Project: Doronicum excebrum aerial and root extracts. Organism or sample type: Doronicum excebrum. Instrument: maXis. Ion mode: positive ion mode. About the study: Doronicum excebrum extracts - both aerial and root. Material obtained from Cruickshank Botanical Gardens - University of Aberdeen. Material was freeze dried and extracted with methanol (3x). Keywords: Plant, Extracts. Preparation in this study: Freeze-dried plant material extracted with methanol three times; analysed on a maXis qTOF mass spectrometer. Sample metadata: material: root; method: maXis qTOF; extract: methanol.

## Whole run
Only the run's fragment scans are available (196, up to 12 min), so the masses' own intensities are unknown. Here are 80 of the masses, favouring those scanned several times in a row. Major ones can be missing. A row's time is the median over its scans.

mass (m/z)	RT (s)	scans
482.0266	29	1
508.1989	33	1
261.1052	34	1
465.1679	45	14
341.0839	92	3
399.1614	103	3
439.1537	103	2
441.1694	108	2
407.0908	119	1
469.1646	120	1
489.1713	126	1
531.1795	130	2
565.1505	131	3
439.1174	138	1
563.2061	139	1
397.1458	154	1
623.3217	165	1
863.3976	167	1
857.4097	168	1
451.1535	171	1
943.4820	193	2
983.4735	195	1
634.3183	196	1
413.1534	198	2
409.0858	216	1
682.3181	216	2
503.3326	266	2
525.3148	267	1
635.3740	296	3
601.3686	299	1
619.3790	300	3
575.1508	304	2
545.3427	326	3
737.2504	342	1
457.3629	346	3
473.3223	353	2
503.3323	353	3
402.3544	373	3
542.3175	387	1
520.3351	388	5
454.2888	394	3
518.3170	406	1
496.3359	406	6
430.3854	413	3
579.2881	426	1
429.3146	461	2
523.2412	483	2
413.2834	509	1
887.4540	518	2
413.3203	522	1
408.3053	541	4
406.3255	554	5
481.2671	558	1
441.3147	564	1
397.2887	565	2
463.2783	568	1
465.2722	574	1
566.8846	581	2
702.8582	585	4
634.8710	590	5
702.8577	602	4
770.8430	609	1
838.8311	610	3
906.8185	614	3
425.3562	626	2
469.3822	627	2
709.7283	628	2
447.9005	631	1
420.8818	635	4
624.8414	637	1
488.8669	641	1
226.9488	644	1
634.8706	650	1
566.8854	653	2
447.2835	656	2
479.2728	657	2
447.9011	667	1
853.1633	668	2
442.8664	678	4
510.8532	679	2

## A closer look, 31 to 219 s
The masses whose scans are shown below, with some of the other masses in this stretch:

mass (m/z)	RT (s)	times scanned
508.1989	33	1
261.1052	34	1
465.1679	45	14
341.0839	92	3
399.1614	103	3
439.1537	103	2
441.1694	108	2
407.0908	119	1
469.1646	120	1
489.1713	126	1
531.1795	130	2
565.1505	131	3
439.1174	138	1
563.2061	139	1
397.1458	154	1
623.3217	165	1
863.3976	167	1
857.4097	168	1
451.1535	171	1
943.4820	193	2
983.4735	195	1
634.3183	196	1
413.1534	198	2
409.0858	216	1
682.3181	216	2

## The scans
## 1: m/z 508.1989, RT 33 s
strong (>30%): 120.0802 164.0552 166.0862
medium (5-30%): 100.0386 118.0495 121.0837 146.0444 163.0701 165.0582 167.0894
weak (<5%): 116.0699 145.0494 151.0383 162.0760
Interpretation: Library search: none. No confident formula. Low-mass fragments fit 166.0862 C9H12NO2+, 120.0802 C8H10N+, 118.0495 C4H8NO3+, 100.0386 C4H6NO2+.

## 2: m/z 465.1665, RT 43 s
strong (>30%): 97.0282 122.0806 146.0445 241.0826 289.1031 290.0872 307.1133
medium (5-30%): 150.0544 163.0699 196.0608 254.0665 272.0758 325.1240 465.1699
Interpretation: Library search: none. No confident formula. Low-mass fragments fit 146.0445 C5H8NO4+, 122.0806 C4H12NO3+, 97.0282 C5H5O2+.

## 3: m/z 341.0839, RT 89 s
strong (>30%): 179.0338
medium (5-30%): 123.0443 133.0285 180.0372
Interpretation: Formula C15H16O9, ion [M+H]+. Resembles Esculin (O=c1ccc2cc(OC3OC(CO)C(O)C(O)C3O)c(O)cc2o1) but not peak for peak; possibly an isomer. The spectrum does not separate it from Cichoriin (O=c1ccc2cc(O)c(OC3OC(CO)C(O)C(O)C3O)cc2o1).
Annotated peaks: 123.0443 C7H7O2+; 133.0285 C8H5O2+; 179.0338 C9H7O4+

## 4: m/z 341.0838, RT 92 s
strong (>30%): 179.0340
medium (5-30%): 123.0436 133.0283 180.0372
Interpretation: Level 3: C15H16O9 | [M+H]+ | Esculin or isomer | O=c1ccc2cc(OC3OC(CO)C(O)C(O)C3O)c(O)cc2o1 Could also be Cichoriin (O=c1ccc2cc(O)c(OC3OC(CO)C(O)C(O)C3O)cc2o1). Belongs to Phenylpropanoids and polyketides / Coumarins and derivatives.
Annotated peaks: 123.0436 C7H7O2+; 133.0283 C8H5O2+; 179.0340 C9H7O4+

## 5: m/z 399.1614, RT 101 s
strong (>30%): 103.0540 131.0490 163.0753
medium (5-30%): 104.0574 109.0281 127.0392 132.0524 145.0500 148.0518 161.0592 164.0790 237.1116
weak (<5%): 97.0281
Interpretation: Ion formula C19H27O9+; adduct and structure open.
Annotated peaks: 97.0281 C5H5O2+; 103.0540 C8H7+; 109.0281 C6H5O2+; 127.0392 C6H7O3+; 131.0490 C9H7O+; 145.0500 C6H9O4+; 148.0518 C9H8O2+•; 161.0592 C10H9O2+; 163.0753 C10H11O2+; 237.1116 C13H17O4+

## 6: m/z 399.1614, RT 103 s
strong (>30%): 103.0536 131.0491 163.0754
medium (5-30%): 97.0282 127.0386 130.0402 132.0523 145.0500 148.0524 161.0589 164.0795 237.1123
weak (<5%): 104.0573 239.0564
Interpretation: Ion formula C19H27O9+; adduct and structure open.
Annotated peaks: 97.0282 C5H5O2+; 103.0536 C8H7+; 127.0386 C6H7O3+; 131.0491 C9H7O+; 145.0500 C6H9O4+; 148.0524 C9H8O2+•; 161.0589 C10H9O2+; 163.0754 C10H11O2+; 237.1123 C13H17O4+

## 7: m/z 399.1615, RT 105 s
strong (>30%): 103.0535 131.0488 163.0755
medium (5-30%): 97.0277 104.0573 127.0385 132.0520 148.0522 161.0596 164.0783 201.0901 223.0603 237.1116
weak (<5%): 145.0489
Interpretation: Ion formula C19H27O9+; adduct and structure open.
Annotated peaks: 97.0277 C5H5O2+; 103.0535 C8H7+; 127.0385 C6H7O3+; 131.0488 C9H7O+; 145.0489 C6H9O4+; 148.0522 C9H8O2+•; 161.0596 C10H9O2+; 163.0755 C10H11O2+; 201.0901 C13H13O2+; 223.0603 C11H11O5+; 237.1116 C13H17O4+

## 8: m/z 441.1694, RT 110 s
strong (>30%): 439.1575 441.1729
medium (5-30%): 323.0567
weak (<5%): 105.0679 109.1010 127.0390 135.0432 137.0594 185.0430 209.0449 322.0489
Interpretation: Best ion formula, uncertain: C19H30NaO10+. The call may need more than this one scan.

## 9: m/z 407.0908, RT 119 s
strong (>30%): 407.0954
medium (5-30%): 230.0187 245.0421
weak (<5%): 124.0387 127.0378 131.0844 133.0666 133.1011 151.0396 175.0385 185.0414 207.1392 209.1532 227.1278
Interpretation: Best ion formula, uncertain: C17H20NaO10+.
Annotated peaks: 127.0378 C6H7O3+; 131.0844 C10H11+; 133.1011 C10H13+; 151.0396 C8H7O3+; 175.0385 C10H7O3+; 185.0414 C6H10NaO5+; 230.0187 C10H7NaO5+•; 245.0421 C11H10NaO5+; 407.0954 precursor

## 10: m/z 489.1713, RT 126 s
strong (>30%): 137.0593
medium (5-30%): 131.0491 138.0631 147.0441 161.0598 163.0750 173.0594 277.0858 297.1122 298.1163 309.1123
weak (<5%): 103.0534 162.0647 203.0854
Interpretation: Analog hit: Dehydrodiconiferyl alcohol 4-O-beta-D-glucopyranoside | COc1cc(C2Oc3c(OC)cc(C=CCO)cc3C2CO)ccc1OC1OC(CO)C(O)C(O)C1O | [M+H-H2O]+ | delta -14.0157 | -CH2. Ion formula C25H29O10+. The formula is firmer than the structure.
Annotated peaks: 131.0491 C9H7O+; 137.0593 C8H9O2+; 147.0441 C9H7O2+; 161.0598 C10H9O2+; 173.0594 C11H9O2+; 203.0854 C16H11+; 277.0858 C18H13O3+; 297.1122 C18H17O4+; 309.1123 C19H17O4+

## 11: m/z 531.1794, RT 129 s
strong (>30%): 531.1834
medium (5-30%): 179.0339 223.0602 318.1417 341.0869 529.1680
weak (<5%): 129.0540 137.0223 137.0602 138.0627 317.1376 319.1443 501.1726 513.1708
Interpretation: Best ion formula, uncertain: C25H32NaO11+.
Annotated peaks: 129.0540 C6H9O3+; 137.0223 C7H5O3+; 137.0602 C8H9O2+; 179.0339 C9H7O4+; 223.0602 C11H11O5+; 317.1376 C18H21O5+; 318.1417 C16H23NaO5+•; 341.0869 C15H17O9+; 501.1726 C24H30NaO10+; 513.1708 C25H30NaO10+; 531.1834 precursor

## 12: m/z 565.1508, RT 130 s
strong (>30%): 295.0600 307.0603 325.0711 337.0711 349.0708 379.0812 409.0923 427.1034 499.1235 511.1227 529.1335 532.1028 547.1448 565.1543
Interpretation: Schaftoside, O=c1cc(-c2ccc(O)cc2)oc2c(C3OCC(O)C(O)C3O)c(O)c(C3OC(CO)C(O)C(O)C3O)c(O)c12 or a close isomer (C26H28O14, [M+H]+).
Annotated peaks: 295.0600 C17H11O5+; 307.0603 C18H11O5+; 325.0711 C18H13O6+; 337.0711 C19H13O6+; 499.1235 C25H23O11+; 511.1227 C26H23O11+; 529.1335 C26H25O12+; 547.1448 C26H27O13+; 565.1543 precursor
Candidates for C26H28O14 [M+H]+, with the chance of each: Schaftoside, O=c1cc(-c2ccc(O)cc2)oc2c(C3OCC(O)C(O)C3O)c(O)c(C3OC(CO)C(O)C(O)C3O)c(O)c12 0.08; Isoschaftoside, O=c1cc(-c2ccc(O)cc2)oc2c(C3OC(CO)C(O)C(O)C3O)c(O)c(C3OCC(O)C(O)C3O)c(O)c12 0.04; Apigenin 6-C-glucoside 8-C-arabinoside, O=c1cc(-c2ccc(O)cc2)oc2c(C3OC(CO)C(O)C3O)c(O)c(C3OC(CO)C(O)C(O)C3O)c(O)c12 0.04; not listed 0.84

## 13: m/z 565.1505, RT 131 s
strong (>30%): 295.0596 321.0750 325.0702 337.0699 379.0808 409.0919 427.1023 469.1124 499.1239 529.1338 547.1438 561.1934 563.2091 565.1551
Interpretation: Ion formula C26H29O14+; adduct and structure open. Class: Flavonoids.
Annotated peaks: 295.0596 C17H11O5+; 321.0750 C19H13O5+; 325.0702 C18H13O6+; 337.0699 C19H13O6+; 427.1023 C22H19O9+; 469.1124 C24H21O10+; 499.1239 C25H23O11+; 529.1338 C26H25O12+; 547.1438 C26H27O13+; 565.1551 precursor

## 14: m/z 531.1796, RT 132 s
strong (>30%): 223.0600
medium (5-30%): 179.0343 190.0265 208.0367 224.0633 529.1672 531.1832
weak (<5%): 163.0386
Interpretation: Best ion formula, uncertain: C25H32NaO11+. This scan alone may not settle the call.
Annotated peaks: 163.0386 C9H7O3+; 179.0343 C9H7O4+; 223.0600 C11H11O5+; 531.1832 precursor

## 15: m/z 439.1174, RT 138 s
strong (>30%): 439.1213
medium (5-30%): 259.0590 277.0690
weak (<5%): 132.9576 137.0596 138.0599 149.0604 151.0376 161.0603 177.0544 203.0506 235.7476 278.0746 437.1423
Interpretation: Ion formula C18H24NaO11+; adduct and structure open.

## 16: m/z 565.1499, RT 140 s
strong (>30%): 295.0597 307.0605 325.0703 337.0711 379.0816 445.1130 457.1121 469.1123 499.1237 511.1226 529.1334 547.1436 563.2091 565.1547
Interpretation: [M+H]+, C26H28O14, O=c1cc(-c2ccc(O)cc2)oc2c(C3OCC(O)C(O)C3O)c(O)c(C3OC(CO)C(O)C(O)C3O)c(O)c12, Schaftoside [level 2] Alternative with the same formula: Isoschaftoside (O=c1cc(-c2ccc(O)cc2)oc2c(C3OC(CO)C(O)C(O)C3O)c(O)c(C3OCC(O)C(O)C3O)c(O)c12). Class: Flavonoids.
Annotated peaks: 295.0597 C17H11O5+; 307.0605 C18H11O5+; 325.0703 C18H13O6+; 337.0711 C19H13O6+; 445.1130 C22H21O10+; 457.1121 C23H21O10+; 469.1123 C24H21O10+; 499.1237 C25H23O11+; 511.1226 C26H23O11+; 529.1334 C26H25O12+; 547.1436 C26H27O13+; 565.1547 precursor

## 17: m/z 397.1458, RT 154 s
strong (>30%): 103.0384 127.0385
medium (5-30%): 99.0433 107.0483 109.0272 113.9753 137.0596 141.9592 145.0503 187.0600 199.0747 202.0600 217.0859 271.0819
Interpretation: Ion formula C19H25O9+; adduct and structure open. Class: Saccharolipids.
Annotated peaks: 99.0433 C5H7O2+; 103.0384 C4H7O3+; 107.0483 C7H7O+; 109.0272 C6H5O2+; 127.0385 C6H7O3+; 137.0596 C8H9O2+; 187.0600 C8H11O5+; 199.0747 C13H11O2+; 217.0859 C13H13O3+
Candidates, with the chance of each: CC(O)(CC(=O)O)CC(=O)OCC1OC(OCc2ccccc2)C(O)C(O)C1O as [M+H-H2O]+ 0.20; CC(O)(CC(=O)O)CC(=O)OCC1OC(OCc2ccccc2)C=C(O)C1O as [M+H]+ (in silico) 0.03; not listed 0.77

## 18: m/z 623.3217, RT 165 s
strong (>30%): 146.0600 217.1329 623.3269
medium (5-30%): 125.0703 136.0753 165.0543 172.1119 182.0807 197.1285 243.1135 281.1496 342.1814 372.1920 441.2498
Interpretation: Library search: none. No confident formula. Low-mass fragments fit 172.1119 C12H14N+, 136.0753 C8H10NO+.

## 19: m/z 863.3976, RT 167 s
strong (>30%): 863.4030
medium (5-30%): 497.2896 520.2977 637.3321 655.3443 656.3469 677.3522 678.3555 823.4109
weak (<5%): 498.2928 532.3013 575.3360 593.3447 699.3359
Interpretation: Best ion formula, uncertain: C42H64NaO17+.
Annotated peaks: 497.2896 C30H41O6+; 498.2928 C28H43NaO6+•; 520.2977 C27H45NaO8+•; 637.3321 C35H50NaO9+; 677.3522 C36H53O12+; 678.3555 C34H55NaO12+•; 823.4109 C42H63O16+; 863.4030 precursor

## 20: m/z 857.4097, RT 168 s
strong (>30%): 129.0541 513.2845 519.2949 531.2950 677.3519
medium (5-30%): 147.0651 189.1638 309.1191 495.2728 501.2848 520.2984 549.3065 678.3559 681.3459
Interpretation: Best ion formula, uncertain: C42H65O18+.
Annotated peaks: 129.0541 C6H9O3+; 147.0651 C6H11O4+; 189.1638 C14H21+; 495.2728 C30H39O6+; 501.2848 C29H41O7+; 513.2845 C30H41O7+; 519.2949 C29H43O8+; 531.2950 C30H43O8+; 549.3065 C30H45O9+; 677.3519 C36H53O12+; 681.3459 C35H53O13+

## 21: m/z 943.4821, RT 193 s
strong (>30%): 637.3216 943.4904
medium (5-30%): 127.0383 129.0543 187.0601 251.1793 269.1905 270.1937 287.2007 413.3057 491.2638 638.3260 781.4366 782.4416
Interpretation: C47H75O19+; most likely C47H74O19 as [M+H]+. No structure assigned. Class: Steroids and steroid derivatives.
Annotated peaks: 127.0383 C6H7O3+; 129.0543 C6H9O3+; 187.0601 C8H11O5+; 251.1793 C19H23+; 269.1905 C19H25O+; 287.2007 C19H27O2+; 413.3057 C27H41O3+; 491.2638 C27H39O8+; 637.3216 C33H49O12+; 781.4366 C41H65O14+; 943.4904 precursor
Candidates for C47H74O19 [M+H]+, with the chance of each: CC(=O)OCC1OC(OC2CC(O)CC3=CCC4C5CC6OC(CCC(C)COC7OC(CO)C(O)C(O)C7O)=C(C)C6C5(C)CCC4C32C)C(OC2OC(C)C(O)C(O)C2O)C(O)C1O 0.11; not listed 0.89

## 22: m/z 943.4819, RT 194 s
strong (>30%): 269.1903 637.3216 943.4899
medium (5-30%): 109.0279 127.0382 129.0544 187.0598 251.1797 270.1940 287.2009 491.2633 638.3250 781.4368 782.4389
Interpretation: C47H75O19+; most likely C47H74O19 as [M+H]+. No structure assigned. Class: Steroids and steroid derivatives.
Annotated peaks: 109.0279 C6H5O2+; 127.0382 C6H7O3+; 129.0544 C6H9O3+; 187.0598 C8H11O5+; 251.1797 C19H23+; 269.1903 C19H25O+; 287.2009 C19H27O2+; 491.2633 C27H39O8+; 637.3216 C33H49O12+; 781.4368 C41H65O14+; 943.4899 precursor
Candidates for C47H74O19 [M+H]+, with the chance of each: CC(=O)OCC1OC(OC2CC(O)CC3=CCC4C5CC6OC(CCC(C)COC7OC(CO)C(O)C(O)C7O)=C(C)C6C5(C)CCC4C32C)C(OC2OC(C)C(O)C(O)C2O)C(O)C1O 0.11; not listed 0.89

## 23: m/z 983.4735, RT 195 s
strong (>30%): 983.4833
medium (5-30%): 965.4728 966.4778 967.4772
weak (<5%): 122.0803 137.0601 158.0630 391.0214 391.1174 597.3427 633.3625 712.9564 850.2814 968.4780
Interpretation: Best ion formula, uncertain: C47H76NaO20+.
Annotated peaks: 137.0601 C8H9O2+; 391.1174 C23H19O6+; 633.3625 C35H53O10+; 965.4728 C47H74NaO19+; 966.4778 C47H75NaO19+•; 983.4833 precursor
Candidates for C47H76O20 [M+Na]+, with the chance of each: CC(=O)OCC1OC(OC2CC(O)CC3=CCC4C5CC6OC(O)(CCC(C)COC7OC(CO)C(O)C(O)C7O)C(C)C6C5(C)CCC4C32C)C(OC2OC(C)C(O)C(O)C2O)C(O)C1O 0.16; CC(=O)OCC1OC(OC2CC(O)CC3=CCC4C5CC6OC(O)(CCC(C)COC7OC(CO)C(O)C(O)C7O)C(C)C6C5(C)CCC4C32C)C(O)C(O)C1OC1OC(C)C(O)C(O)C1O 0.06; not listed 0.78

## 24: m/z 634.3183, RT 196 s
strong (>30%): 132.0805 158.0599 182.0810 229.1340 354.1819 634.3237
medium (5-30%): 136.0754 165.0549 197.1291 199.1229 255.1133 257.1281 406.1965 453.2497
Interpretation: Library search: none. No confident formula. Low-mass fragments fit 136.0754 C8H10NO+, 132.0805 C9H10N+.

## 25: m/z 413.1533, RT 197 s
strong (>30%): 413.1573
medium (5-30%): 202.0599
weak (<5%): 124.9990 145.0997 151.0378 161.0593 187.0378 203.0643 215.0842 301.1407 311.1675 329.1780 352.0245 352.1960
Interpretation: Ion formula C21H26NaO7+; adduct and structure open.
Annotated peaks: 151.0378 C8H7O3+; 161.0593 C10H9O2+; 187.0378 C11H7O3+; 202.0599 C10H11NaO3+•; 215.0842 C17H11+; 301.1407 C16H22NaO4+; 413.1573 precursor

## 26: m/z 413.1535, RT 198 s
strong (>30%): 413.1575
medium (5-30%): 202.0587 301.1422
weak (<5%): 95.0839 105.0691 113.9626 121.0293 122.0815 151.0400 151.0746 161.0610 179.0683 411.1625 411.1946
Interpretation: C21H26NaO7+; most likely C21H26O7 as [M+Na]+. No structure assigned.

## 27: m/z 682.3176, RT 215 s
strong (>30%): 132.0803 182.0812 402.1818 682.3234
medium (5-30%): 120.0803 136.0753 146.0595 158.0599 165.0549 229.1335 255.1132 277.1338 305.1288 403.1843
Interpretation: C38H44N5O7+; most likely C38H43N5O7 as [M+H]+. No structure assigned.
Annotated peaks: 120.0803 C8H10N+; 132.0803 C9H10N+; 136.0753 C8H10NO+; 146.0595 C9H8NO+; 158.0599 C10H8NO+; 165.0549 C9H9O3+; 182.0812 C9H12NO3+; 229.1335 C14H17N2O+; 255.1132 C15H15N2O2+; 277.1338 C18H17N2O+; 305.1288 C19H17N2O2+; 682.3234 precursor

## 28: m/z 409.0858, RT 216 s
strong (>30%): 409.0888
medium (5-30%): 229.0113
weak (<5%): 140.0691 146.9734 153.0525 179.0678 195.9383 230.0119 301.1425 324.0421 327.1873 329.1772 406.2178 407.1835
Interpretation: C20H18NaO8+; most likely C20H18O8 as [M+Na]+. No structure assigned.

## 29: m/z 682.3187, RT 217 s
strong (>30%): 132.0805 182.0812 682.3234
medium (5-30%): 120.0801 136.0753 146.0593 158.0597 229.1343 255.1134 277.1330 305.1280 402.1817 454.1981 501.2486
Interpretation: C38H44N5O7+; most likely C38H43N5O7 as [M+H]+. No structure assigned.
Annotated peaks: 120.0801 C8H10N+; 132.0805 C9H10N+; 136.0753 C8H10NO+; 146.0593 C9H8NO+; 158.0597 C10H8NO+; 182.0812 C9H12NO3+; 277.1330 C18H17N2O+; 305.1280 C19H17N2O2+; 501.2486 C29H33N4O4+; 682.3234 precursor

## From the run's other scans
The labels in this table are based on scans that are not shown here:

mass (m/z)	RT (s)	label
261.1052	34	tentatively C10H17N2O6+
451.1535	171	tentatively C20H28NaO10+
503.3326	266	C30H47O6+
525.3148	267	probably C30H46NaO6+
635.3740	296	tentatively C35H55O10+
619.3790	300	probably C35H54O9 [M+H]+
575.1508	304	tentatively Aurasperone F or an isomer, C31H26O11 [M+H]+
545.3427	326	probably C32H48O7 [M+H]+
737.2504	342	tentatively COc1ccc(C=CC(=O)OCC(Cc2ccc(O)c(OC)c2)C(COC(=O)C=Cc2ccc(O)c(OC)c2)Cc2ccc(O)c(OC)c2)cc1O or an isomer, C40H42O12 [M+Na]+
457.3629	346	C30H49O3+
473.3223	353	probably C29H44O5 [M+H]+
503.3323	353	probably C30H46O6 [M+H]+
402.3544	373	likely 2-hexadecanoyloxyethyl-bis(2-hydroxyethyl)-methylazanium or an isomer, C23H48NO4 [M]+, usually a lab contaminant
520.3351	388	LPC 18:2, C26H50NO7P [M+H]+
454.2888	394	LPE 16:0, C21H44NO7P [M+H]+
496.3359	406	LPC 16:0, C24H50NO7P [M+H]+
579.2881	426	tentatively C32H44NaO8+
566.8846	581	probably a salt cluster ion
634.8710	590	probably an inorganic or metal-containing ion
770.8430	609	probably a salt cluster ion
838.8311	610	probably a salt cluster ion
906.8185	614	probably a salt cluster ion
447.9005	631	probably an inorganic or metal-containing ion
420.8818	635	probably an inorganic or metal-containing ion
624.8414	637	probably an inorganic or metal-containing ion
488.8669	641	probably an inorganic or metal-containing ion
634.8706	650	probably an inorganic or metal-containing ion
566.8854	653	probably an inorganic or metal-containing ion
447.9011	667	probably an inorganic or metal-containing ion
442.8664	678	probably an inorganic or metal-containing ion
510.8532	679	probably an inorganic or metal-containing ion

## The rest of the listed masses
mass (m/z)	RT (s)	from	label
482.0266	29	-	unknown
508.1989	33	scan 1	unknown
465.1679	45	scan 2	unknown
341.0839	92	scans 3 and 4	tentatively Esculin or an isomer, C15H16O9 [M+H]+
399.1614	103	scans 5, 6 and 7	C19H27O9+
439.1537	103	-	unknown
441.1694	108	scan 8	tentatively C19H30NaO10+
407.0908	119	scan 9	tentatively C17H20NaO10+
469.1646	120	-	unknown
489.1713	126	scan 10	C25H29O10+
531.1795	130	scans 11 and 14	tentatively C25H32NaO11+
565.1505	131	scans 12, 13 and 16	Schaftoside or an isomer, C26H28O14 [M+H]+
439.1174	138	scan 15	probably C18H24NaO11+
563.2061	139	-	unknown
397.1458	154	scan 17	C19H25O9+
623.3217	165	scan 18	unknown
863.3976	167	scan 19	tentatively C42H64NaO17+
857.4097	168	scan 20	tentatively C42H65O18+
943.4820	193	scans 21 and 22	probably C47H74O19 [M+H]+
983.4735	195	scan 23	tentatively C47H76NaO20+
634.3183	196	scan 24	unknown
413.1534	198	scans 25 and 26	probably C21H26O7 [M+Na]+
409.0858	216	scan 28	probably C20H18O8 [M+Na]+
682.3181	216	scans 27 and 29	probably C38H43N5O7 [M+H]+
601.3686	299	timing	probably [M+H-H2O]+ of the molecule that gives 619.3790 (C35H54O9)
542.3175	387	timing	probably [M+Na]+ of the molecule that gives 520.3351 (LPC 18:2)
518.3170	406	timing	probably [M+Na]+ of the molecule that gives 496.3359 (LPC 16:0)
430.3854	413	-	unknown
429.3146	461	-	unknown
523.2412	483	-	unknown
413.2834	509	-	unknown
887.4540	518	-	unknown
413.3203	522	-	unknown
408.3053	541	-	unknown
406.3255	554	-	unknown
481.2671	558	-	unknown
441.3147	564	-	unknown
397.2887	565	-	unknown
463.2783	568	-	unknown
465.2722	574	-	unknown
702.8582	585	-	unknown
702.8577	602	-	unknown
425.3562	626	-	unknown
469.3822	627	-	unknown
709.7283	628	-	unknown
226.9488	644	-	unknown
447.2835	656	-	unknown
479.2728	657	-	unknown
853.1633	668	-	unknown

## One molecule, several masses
- At 300 s, 2 masses probably come from one molecule, C35H54O9: 619.3790 [M+H]+ and 601.3686 [M+H-H2O]+.
- At 388 s, 2 masses probably come from one molecule, LPC 18:2 (C26H50NO7P): 520.3351 [M+H]+ and 542.3175 [M+Na]+.
- At 406 s, 2 masses probably come from one molecule, LPC 16:0 (C24H50NO7P): 496.3359 [M+H]+ and 518.3170 [M+Na]+.